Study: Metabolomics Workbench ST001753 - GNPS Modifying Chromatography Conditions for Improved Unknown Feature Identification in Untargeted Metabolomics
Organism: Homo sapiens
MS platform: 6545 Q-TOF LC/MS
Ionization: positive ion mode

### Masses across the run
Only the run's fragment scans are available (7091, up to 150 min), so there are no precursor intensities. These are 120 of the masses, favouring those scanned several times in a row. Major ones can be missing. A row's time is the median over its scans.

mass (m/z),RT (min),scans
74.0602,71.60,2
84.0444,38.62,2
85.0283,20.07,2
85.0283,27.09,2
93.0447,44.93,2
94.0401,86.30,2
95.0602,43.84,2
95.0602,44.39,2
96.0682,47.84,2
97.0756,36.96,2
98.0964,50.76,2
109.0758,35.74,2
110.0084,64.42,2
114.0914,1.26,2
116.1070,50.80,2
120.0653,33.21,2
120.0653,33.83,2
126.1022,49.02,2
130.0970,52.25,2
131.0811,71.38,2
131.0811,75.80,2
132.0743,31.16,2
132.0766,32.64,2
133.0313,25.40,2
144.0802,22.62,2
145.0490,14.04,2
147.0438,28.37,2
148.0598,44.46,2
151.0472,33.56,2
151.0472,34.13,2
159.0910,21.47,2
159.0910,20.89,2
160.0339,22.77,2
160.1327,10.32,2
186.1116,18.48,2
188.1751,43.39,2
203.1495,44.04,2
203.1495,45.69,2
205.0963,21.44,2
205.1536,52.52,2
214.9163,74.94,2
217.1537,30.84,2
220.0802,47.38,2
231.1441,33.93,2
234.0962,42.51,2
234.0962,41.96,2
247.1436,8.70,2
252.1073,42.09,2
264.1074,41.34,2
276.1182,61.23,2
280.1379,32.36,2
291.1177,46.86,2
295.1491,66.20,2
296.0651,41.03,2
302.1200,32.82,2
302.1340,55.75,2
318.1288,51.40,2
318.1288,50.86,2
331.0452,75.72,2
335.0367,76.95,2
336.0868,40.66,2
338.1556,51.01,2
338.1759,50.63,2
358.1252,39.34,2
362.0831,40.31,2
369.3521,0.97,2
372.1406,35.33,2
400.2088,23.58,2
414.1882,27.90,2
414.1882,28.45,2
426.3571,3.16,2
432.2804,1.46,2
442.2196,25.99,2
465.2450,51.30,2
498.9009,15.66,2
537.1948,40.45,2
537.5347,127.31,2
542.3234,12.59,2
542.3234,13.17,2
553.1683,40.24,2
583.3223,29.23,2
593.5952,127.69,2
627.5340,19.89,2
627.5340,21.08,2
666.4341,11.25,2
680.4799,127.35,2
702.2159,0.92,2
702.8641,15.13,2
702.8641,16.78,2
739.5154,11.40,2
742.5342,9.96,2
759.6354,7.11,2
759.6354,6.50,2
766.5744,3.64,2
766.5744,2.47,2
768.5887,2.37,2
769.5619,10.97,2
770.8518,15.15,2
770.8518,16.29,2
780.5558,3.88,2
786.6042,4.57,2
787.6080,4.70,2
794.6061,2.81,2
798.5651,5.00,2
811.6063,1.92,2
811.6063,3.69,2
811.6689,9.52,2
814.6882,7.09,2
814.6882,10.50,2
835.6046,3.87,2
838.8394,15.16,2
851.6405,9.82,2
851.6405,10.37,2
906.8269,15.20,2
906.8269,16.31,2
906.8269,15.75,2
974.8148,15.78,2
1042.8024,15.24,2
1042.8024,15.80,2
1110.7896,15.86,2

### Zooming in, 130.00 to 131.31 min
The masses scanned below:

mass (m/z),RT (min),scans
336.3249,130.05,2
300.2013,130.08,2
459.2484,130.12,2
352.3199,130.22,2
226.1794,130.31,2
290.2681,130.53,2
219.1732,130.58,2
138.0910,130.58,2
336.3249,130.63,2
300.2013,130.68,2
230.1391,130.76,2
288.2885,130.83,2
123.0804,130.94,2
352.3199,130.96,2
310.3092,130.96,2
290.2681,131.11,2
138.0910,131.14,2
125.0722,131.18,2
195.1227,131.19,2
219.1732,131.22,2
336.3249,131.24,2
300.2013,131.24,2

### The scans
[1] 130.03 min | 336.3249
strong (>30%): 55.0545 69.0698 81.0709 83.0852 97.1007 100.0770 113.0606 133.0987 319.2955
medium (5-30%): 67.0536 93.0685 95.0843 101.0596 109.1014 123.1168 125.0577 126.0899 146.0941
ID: A weak lead: FA 22:2 amide, C22H41NO, [M+H]+. Estimated probability 0.58.
Assigned peaks: 123.1168 C9H15+; 109.1014 C8H13+; 97.1007 C7H13+; 95.0843 C7H11+; 83.0852 C6H11+; 81.0709 C6H9+; 69.0698 C5H9+; 67.0536 C5H7+; 55.0545 C4H7+

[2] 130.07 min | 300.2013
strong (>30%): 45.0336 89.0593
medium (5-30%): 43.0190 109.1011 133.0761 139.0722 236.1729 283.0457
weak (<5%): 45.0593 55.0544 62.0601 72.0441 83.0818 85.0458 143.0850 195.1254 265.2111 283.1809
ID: Tentatively Hexaethylene glycol, OCCOCCOCCOCCOCCOCCO (C12H26O7, [M+NH4]+). Estimated probability 0.65. Class: Organooxygen compounds.
Assigned peaks: 109.1011 C8H13+; 89.0593 C4H9O2+; 45.0336 C2H5O+; 43.0190 C2H3O+
Possible structures for C12H26O7 [M+NH4]+ (probability): Hexaethylene glycol, OCCOCCOCCOCCOCCOCCO, p=65%; none of these, p=35%

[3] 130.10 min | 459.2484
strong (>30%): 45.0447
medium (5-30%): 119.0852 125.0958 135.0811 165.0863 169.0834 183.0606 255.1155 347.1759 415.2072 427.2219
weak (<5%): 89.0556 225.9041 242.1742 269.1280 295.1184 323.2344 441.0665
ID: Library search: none. Formula: undetermined. Low-mass fragments fit 135.0811 C9H11O+, 119.0852 C9H11+.

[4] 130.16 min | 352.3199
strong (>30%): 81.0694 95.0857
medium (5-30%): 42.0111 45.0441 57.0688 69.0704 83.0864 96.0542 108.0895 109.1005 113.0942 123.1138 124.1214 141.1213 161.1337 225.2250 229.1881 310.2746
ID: Tentative composition C22H42NO2+. Estimated probability 0.82.
Assigned peaks: 310.2746 C19H36NO2+ (C3H6 lost); 109.1005 C8H13+; 95.0857 C7H11+; 83.0864 C6H11+; 81.0694 C6H9+; 69.0704 C5H9+; 57.0688 C4H9+

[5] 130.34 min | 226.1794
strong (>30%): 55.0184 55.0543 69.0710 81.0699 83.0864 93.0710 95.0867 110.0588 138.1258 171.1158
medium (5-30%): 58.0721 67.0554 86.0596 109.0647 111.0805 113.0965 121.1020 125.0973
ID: C13H24NO2+; most likely C13H23NO2 as [M+H]+. No structure assigned. Estimated probability 0.92.
Assigned peaks: 121.1020 C9H13+; 113.0965 C7H13O+; 111.0805 C7H11O+; 110.0588 C6H8NO+; 109.0647 C7H9O+; 95.0867 C7H11+; 93.0710 C7H9+; 86.0596 C4H8NO+; 83.0864 C6H11+; 81.0699 C6H9+; 69.0710 C5H9+; 67.0554 C5H7+; 55.0543 C4H7+; 55.0184 C3H3O+

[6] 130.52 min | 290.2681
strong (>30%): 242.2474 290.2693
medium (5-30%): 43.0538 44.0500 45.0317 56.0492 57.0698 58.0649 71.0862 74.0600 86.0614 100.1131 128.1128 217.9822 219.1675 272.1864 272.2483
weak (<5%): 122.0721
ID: C16H36NO3+; most likely C16H35NO3 as [M+H]+. No structure assigned. Estimated probability 0.70.
Assigned peaks: 290.2693 C16H36NO3+ (precursor); 242.2474 C15H32NO+ (CH4O2 lost); 100.1131 C6H14N+; 74.0600 C3H8NO+; 71.0862 C5H11+; 58.0649 C3H8N+; 57.0698 C4H9+; 56.0492 C3H6N+; 44.0500 C2H6N+; 43.0538 C3H7+
Possible structures for C16H35NO3 [M+H]+ (probability): N,N-bis(2-hydroxyethyl)dodecan-1-amine oxide, CCCCCCCCCCCC[N+]([O-])(CCO)CCO, p=29%; none of these, p=71%

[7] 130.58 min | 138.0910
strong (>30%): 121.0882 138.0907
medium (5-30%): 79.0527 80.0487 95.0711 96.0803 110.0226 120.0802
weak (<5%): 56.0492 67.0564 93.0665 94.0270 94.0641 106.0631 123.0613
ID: C8H12NO+; most likely C8H11NO as [M+H]+. No structure assigned. Estimated probability 0.83.
Assigned peaks: 138.0907 C8H12NO+ (precursor); 121.0882 C8H11N+•; 120.0802 C8H10N+ (H2O lost); 96.0803 C6H10N+ (C2H2O lost); 94.0641 C6H8N+ (C2H4O lost); 80.0487 C5H6N+ (C3H6O lost); 56.0492 C3H6N+ (C5H6O lost)

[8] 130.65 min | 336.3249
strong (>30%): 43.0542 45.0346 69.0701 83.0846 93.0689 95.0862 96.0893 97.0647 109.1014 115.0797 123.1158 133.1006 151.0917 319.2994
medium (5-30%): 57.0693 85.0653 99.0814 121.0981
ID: A weak lead: FA 22:2 amide, C22H41NO, [M+H]+. Estimated probability 0.74.
Assigned peaks: 319.2994 C22H39O+ (NH3 lost); 133.1006 C10H13+; 123.1158 C9H15+; 109.1014 C8H13+; 99.0814 C6H11O+; 97.0647 C6H9O+; 95.0862 C7H11+; 93.0689 C7H9+; 85.0653 C5H9O+; 83.0846 C6H11+; 69.0701 C5H9+; 57.0693 C4H9+; 45.0346 C2H5O+; 43.0542 C3H7+

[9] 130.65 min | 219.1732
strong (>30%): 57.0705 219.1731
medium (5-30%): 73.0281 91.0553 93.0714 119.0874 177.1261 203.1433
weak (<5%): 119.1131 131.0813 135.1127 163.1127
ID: C15H23O+; most likely C15H22O as [M+H]+. No structure assigned. Estimated probability 0.76.
Assigned peaks: 219.1731 C15H23O+ (precursor); 203.1433 C14H19O+ (CH4 lost); 177.1261 C12H17O+ (C3H6 lost); 91.0553 C7H7+; 57.0705 C4H9+
Possible structures for C15H22O [M+H]+ (probability): 3,5-Di-tert-butylbenzaldehyde, CC(C)(C)c1cc(C=O)cc(C(C)(C)C)c1, p=9%; 1-(4-tert-butylphenyl)-2,2-dimethylpropan-1-one, CC(C)(C)C(=O)c1ccc(C(C)(C)C)cc1, p=3%; none of these, p=88%

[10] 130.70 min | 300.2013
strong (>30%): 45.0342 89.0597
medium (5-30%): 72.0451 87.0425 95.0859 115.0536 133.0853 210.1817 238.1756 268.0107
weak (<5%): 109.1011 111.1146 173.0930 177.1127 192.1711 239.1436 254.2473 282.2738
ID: [M+NH4]+ of C12H26O7, probably Hexaethylene glycol, OCCOCCOCCOCCOCCOCCO. Estimated probability 0.87.
Assigned peaks: 133.0853 C6H13O3+ from *CCOCCOCCO; 115.0536 C9H7+; 109.1011 C8H13+; 95.0859 C7H11+; 89.0597 C4H9O2+ from *CCOCCO; 45.0342 C2H5O+
Possible structures for C12H26O7 [M+NH4]+ (probability): Hexaethylene glycol, OCCOCCOCCOCCOCCOCCO, p=87%; none of these, p=13%

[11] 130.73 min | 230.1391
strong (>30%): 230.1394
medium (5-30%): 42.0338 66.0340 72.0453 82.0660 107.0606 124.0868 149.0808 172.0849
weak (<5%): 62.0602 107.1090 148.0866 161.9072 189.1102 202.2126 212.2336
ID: Tentative composition C12H16N5+. Estimated probability 0.62.
Assigned peaks: 230.1394 C12H16N5+ (precursor); 149.0808 C7H9N4+ (C5H7N lost); 148.0866 C8H10N3+ (C4H6N2 lost); 124.0868 C6H10N3+; 107.0606 C6H7N2+; 82.0660 C5H8N+; 66.0340 C4H4N+; 42.0338 C2H4N+

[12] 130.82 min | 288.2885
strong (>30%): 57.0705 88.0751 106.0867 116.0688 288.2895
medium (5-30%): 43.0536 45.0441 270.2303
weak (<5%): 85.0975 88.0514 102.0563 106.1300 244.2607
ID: Ion formula C17H38NO2+; adduct and structure open. Estimated probability 1.00.
Assigned peaks: 288.2895 C17H38NO2+ (precursor); 57.0705 C4H9+; 43.0536 C3H7+

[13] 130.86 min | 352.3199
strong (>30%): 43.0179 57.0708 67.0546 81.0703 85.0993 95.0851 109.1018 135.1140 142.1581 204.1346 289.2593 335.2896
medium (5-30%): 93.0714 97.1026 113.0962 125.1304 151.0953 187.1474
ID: Tentative composition C22H42NO2+. Estimated probability 0.86.
Assigned peaks: 187.1474 C14H19+; 142.1581 C9H20N+; 113.0962 C7H13O+; 109.1018 C8H13+; 95.0851 C7H11+; 81.0703 C6H9+; 67.0546 C5H7+; 57.0708 C4H9+; 43.0179 C2H3O+

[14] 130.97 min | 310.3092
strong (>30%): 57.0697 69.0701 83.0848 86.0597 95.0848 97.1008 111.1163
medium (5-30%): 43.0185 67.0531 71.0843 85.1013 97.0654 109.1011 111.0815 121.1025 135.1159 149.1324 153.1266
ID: A weak lead: FA 20:1 amide, C20H39NO, [M+H]+. Estimated probability 0.58.
Assigned peaks: 153.1266 C10H17O+; 149.1324 C11H17+; 135.1159 C10H15+; 111.1163 C8H15+; 111.0815 C7H11O+; 109.1011 C8H13+; 97.1008 C7H13+; 97.0654 C6H9O+; 95.0848 C7H11+; 86.0597 C4H8NO+; 85.1013 C6H13+; 83.0848 C6H11+; 71.0843 C5H11+; 69.0701 C5H9+; 67.0531 C5H7+; 57.0697 C4H9+; 43.0185 C2H3O+

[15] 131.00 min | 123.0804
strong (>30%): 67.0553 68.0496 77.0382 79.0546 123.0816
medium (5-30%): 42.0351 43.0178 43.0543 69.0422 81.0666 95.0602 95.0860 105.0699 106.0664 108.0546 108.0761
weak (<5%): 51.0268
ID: C8H11O+; most likely C8H10O as [M+H]+. No structure assigned. Estimated probability 0.96.
Assigned peaks: 123.0816 C8H11O+ (precursor); 105.0699 C8H9+ (H2O lost); 95.0860 C7H11+ (CO lost); 79.0546 C6H7+ (C2H4O lost); 77.0382 C6H5+ (C2H6O lost); 67.0553 C5H7+ (C3H4O lost); 43.0543 C3H7+ (C5H4O lost); 43.0178 C2H3O+ (C6H8 lost)
Possible structures for C8H10O [M+H]+ (probability): 3,4-Xylenol, Cc1ccc(O)cc1C, p=11%; 2,6-Xylenol, Cc1cccc(C)c1O, p=8%; 2-Phenylethanol, OCCc1ccccc1, p=7%; 2,3-dimethylphenol, Cc1cccc(O)c1C, p=7%; 2,4-dimethylphenol, Cc1ccc(O)c(C)c1, p=5%; none of these, p=62%

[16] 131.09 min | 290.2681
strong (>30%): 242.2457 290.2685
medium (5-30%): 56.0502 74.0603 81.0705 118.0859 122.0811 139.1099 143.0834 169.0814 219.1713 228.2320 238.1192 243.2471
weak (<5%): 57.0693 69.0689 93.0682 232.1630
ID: C16H36NO3+; most likely C16H35NO3 as [M+H]+. No structure assigned. Estimated probability 0.81.
Assigned peaks: 290.2685 C16H36NO3+ (precursor); 228.2320 C14H30NO+ (C2H6O2 lost); 122.0811 C4H12NO3+; 118.0859 C5H12NO2+; 81.0705 C6H9+; 74.0603 C3H8NO+; 69.0689 C5H9+; 57.0693 C4H9+; 56.0502 C3H6N+
Possible structures (probability): 16-hydroxypalmitic acid, O=C(O)CCCCCCCCCCCCCCCO as [M+NH4]+, p=10%; hydroxyhexadecanoate, CCCCCCCCCCCCCCC(O)C(=O)O as [M+NH4]+, p=4%; dodecyl-hydroxy-bis(2-hydroxyethyl)azanium, CCCCCCCCCCCC[N+](O)(CCO)CCO as [M]+, p=3%; none of these, p=83%

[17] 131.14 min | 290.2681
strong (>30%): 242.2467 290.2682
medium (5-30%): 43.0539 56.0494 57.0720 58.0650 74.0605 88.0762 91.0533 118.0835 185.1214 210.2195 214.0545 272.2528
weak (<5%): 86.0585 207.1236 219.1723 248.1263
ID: Ion formula C16H36NO3+; adduct and structure open. Estimated probability 0.99. Class: Organonitrogen compounds.
Assigned peaks: 290.2682 C16H36NO3+ (precursor); 242.2467 C15H32NO+ (CH4O2 lost); 91.0533 C7H7+; 88.0762 C4H10NO+; 74.0605 C3H8NO+; 58.0650 C3H8N+; 56.0494 C3H6N+; 43.0539 C3H7+
Possible structures for C16H35NO3 [M+H]+ (probability): N,N-bis(2-hydroxyethyl)dodecan-1-amine oxide, CCCCCCCCCCCC[N+]([O-])(CCO)CCO, p=52%; none of these, p=48%

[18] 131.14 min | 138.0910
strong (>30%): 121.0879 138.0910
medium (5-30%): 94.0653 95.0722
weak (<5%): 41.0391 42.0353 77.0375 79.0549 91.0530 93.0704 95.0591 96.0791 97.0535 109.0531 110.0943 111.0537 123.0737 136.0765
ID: C8H12NO+; most likely C8H11NO as [M+H]+. No structure assigned. Estimated probability 0.73.
Assigned peaks: 138.0910 C8H12NO+ (precursor); 121.0879 C8H11N+•; 94.0653 C6H8N+ (C2H4O lost); 91.0530 C7H7+ (CH5NO lost); 41.0391 C3H5+ (C5H7NO lost)
Possible structures (probability): 2,4,6-Trimethylpyridine 1-oxide, Cc1cc(C)[n+]([O-])c(C)c1 as [M+H]+, p=25%; 1-hydroxy-2,4,5-trimethylpyridin-1-ium, Cc1cc(C)[n+](O)cc1C as [M]+, p=13%; 1-hydroxy-2,3,6-trimethylpyridin-1-ium, Cc1ccc(C)[n+](O)c1C as [M]+, p=9%; 1-hydroxy-2,3,4-trimethylpyridin-1-ium, Cc1cc[n+](O)c(C)c1C as [M]+, p=7%; 2,3,5-trimethyl-1-oxidopyridin-1-ium, Cc1cc(C)c(C)[n+]([O-])c1 as [M+H]+, p=4%; none of these, p=42%

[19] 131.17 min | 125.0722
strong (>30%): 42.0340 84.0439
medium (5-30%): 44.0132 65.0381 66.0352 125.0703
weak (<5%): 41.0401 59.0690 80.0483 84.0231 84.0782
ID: Ion formula C6H9N2O+; adduct and structure open. Estimated probability 0.91.
Assigned peaks: 125.0703 C6H9N2O+ (precursor); 84.0439 C4H6NO+ (C2H3N lost); 65.0381 C5H5+ (CH4N2O lost); 44.0132 CH2NO+ (C5H7N lost); 42.0340 C2H4N+ (C4H5NO lost)

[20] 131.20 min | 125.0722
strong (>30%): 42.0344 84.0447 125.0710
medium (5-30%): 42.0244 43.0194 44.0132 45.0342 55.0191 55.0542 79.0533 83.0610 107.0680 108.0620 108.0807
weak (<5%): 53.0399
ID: Ion formula C6H9N2O+; adduct and structure open. Estimated probability 0.91.
Assigned peaks: 125.0710 C6H9N2O+ (precursor); 84.0447 C4H6NO+ (C2H3N lost); 83.0610 C4H7N2+ (C2H2O lost); 55.0542 C4H7+ (C2H2N2O lost); 45.0342 C2H5O+ (C4H4N2 lost); 44.0132 CH2NO+ (C5H7N lost); 42.0344 C2H4N+ (C4H5NO lost)

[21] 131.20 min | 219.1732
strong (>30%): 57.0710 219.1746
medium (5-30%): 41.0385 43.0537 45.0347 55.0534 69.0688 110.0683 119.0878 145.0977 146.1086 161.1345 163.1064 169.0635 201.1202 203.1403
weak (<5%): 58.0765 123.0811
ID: Ion formula C15H23O+; adduct and structure open. Estimated probability 1.00.
Assigned peaks: 219.1746 C15H23O+ (precursor); 146.1086 C11H14+•; 123.0811 C8H11O+ (C7H12 lost); 69.0688 C5H9+; 57.0710 C4H9+; 55.0534 C4H7+; 45.0347 C2H5O+; 43.0537 C3H7+; 41.0385 C3H5+
Possible structures for C15H22O [M+H]+ (probability): C=C1C=C(C(C)(C)C)C(=O)C(C(C)(C)C)=C1, p=8%; 3,5-Di-tert-butylbenzaldehyde, CC(C)(C)c1cc(C=O)cc(C(C)(C)C)c1, p=5%; none of these, p=87%

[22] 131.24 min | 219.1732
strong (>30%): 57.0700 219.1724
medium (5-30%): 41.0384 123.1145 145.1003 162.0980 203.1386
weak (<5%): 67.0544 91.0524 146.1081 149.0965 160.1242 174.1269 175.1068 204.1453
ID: C15H23O+; most likely C15H22O as [M+H]+. No structure assigned. Estimated probability 0.74.
Assigned peaks: 219.1724 C15H23O+ (precursor); 145.1003 C11H13+ (C4H10O lost); 67.0544 C5H7+; 57.0700 C4H9+; 41.0384 C3H5+
Possible structures for C15H22O [M+H]+ (probability): 3,5-Di-tert-butylbenzaldehyde, CC(C)(C)c1cc(C=O)cc(C(C)(C)C)c1, p=9%; 1-(4-tert-butylphenyl)-2,2-dimethylpropan-1-one, CC(C)(C)C(=O)c1ccc(C(C)(C)C)cc1, p=3%; none of these, p=88%

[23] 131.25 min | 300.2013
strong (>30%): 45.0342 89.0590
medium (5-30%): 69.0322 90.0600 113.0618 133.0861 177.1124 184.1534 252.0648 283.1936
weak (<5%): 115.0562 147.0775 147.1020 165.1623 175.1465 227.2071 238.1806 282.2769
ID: [M+NH4]+ of C12H26O7, probably Hexaethylene glycol, OCCOCCOCCOCCOCCOCCO. Estimated probability 0.88.
Assigned peaks: 133.0861 C6H13O3+ from *CCOCCOCCO; 89.0590 C4H9O2+ from *CCOCCO; 69.0322 C4H5O+; 45.0342 C2H5O+
Possible structures for C12H26O7 [M+NH4]+ (probability): Hexaethylene glycol, OCCOCCOCCOCCOCCOCCO, p=88%; none of these, p=12%

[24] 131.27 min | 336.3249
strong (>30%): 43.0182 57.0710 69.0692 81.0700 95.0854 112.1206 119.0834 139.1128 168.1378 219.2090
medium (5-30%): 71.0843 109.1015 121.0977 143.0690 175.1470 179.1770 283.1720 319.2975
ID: Tentative composition C22H42NO+. Estimated probability 0.83.
Assigned peaks: 319.2975 C22H39O+ (NH3 lost); 219.2090 C16H27+; 175.1470 C13H19+; 168.1378 C10H18NO+; 139.1128 C9H15O+; 109.1015 C8H13+; 95.0854 C7H11+; 81.0700 C6H9+; 71.0843 C5H11+; 69.0692 C5H9+; 57.0710 C4H9+; 43.0182 C2H3O+

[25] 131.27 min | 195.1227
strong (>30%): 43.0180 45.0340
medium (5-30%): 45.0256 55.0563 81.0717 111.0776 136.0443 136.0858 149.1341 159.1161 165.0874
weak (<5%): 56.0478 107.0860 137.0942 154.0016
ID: Tentative composition C8H19O5+. Estimated probability 0.70.
Assigned peaks: 45.0340 C2H5O+; 43.0180 C2H3O+

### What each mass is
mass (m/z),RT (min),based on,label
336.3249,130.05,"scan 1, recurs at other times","tentatively FA 22:2 amide, C22H41NO [M+H]+, usually a lab contaminant (perhaps background, or a peak's tail)"
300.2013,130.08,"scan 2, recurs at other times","tentatively Hexaethylene glycol, C12H26O7 [M+NH4]+, usually a lab contaminant (perhaps background, or a peak's tail)"
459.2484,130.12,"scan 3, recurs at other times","unknown (perhaps background, or a peak's tail)"
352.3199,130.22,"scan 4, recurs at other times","tentatively C22H42NO2+ (perhaps background, or a peak's tail)"
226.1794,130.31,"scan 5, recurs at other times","probably C13H23NO2 [M+H]+ (perhaps background, or a peak's tail)"
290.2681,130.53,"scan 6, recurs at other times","probably C16H35NO3 [M+H]+ (perhaps background, or a peak's tail)"
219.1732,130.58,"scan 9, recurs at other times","probably C15H22O [M+H]+ (perhaps background, or a peak's tail)"
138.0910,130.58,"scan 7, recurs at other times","probably C8H11NO [M+H]+ (perhaps background, or a peak's tail)"
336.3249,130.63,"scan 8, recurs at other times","tentatively FA 22:2 amide, C22H41NO [M+H]+, usually a lab contaminant (perhaps background, or a peak's tail)"
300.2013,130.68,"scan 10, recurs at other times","likely Hexaethylene glycol, C12H26O7 [M+NH4]+, usually a lab contaminant (perhaps background, or a peak's tail)"
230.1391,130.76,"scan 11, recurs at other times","tentatively C12H16N5+ (perhaps background, or a peak's tail)"
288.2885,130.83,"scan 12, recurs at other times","C17H38NO2+ (perhaps background, or a peak's tail)"
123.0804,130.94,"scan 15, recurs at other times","probably C8H10O [M+H]+ (perhaps background, or a peak's tail)"
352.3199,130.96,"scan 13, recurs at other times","tentatively C22H42NO2+ (perhaps background, or a peak's tail)"
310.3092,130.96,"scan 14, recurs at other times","tentatively FA 20:1 amide, C20H39NO [M+H]+ (perhaps background, or a peak's tail)"
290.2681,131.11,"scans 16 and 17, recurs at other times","probably C16H35NO3 [M+H]+ (perhaps background, or a peak's tail)"
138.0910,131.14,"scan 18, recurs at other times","probably C8H11NO [M+H]+ (perhaps background, or a peak's tail)"
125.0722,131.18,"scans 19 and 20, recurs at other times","C6H9N2O+ (perhaps background, or a peak's tail)"
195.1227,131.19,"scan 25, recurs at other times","tentatively C8H19O5+ (perhaps background, or a peak's tail)"
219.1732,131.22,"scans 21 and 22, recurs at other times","probably C15H22O [M+H]+ (perhaps background, or a peak's tail)"
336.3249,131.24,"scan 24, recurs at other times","tentatively C22H42NO+ (perhaps background, or a peak's tail)"
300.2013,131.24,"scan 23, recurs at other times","likely Hexaethylene glycol, C12H26O7 [M+NH4]+, usually a lab contaminant (perhaps background, or a peak's tail)"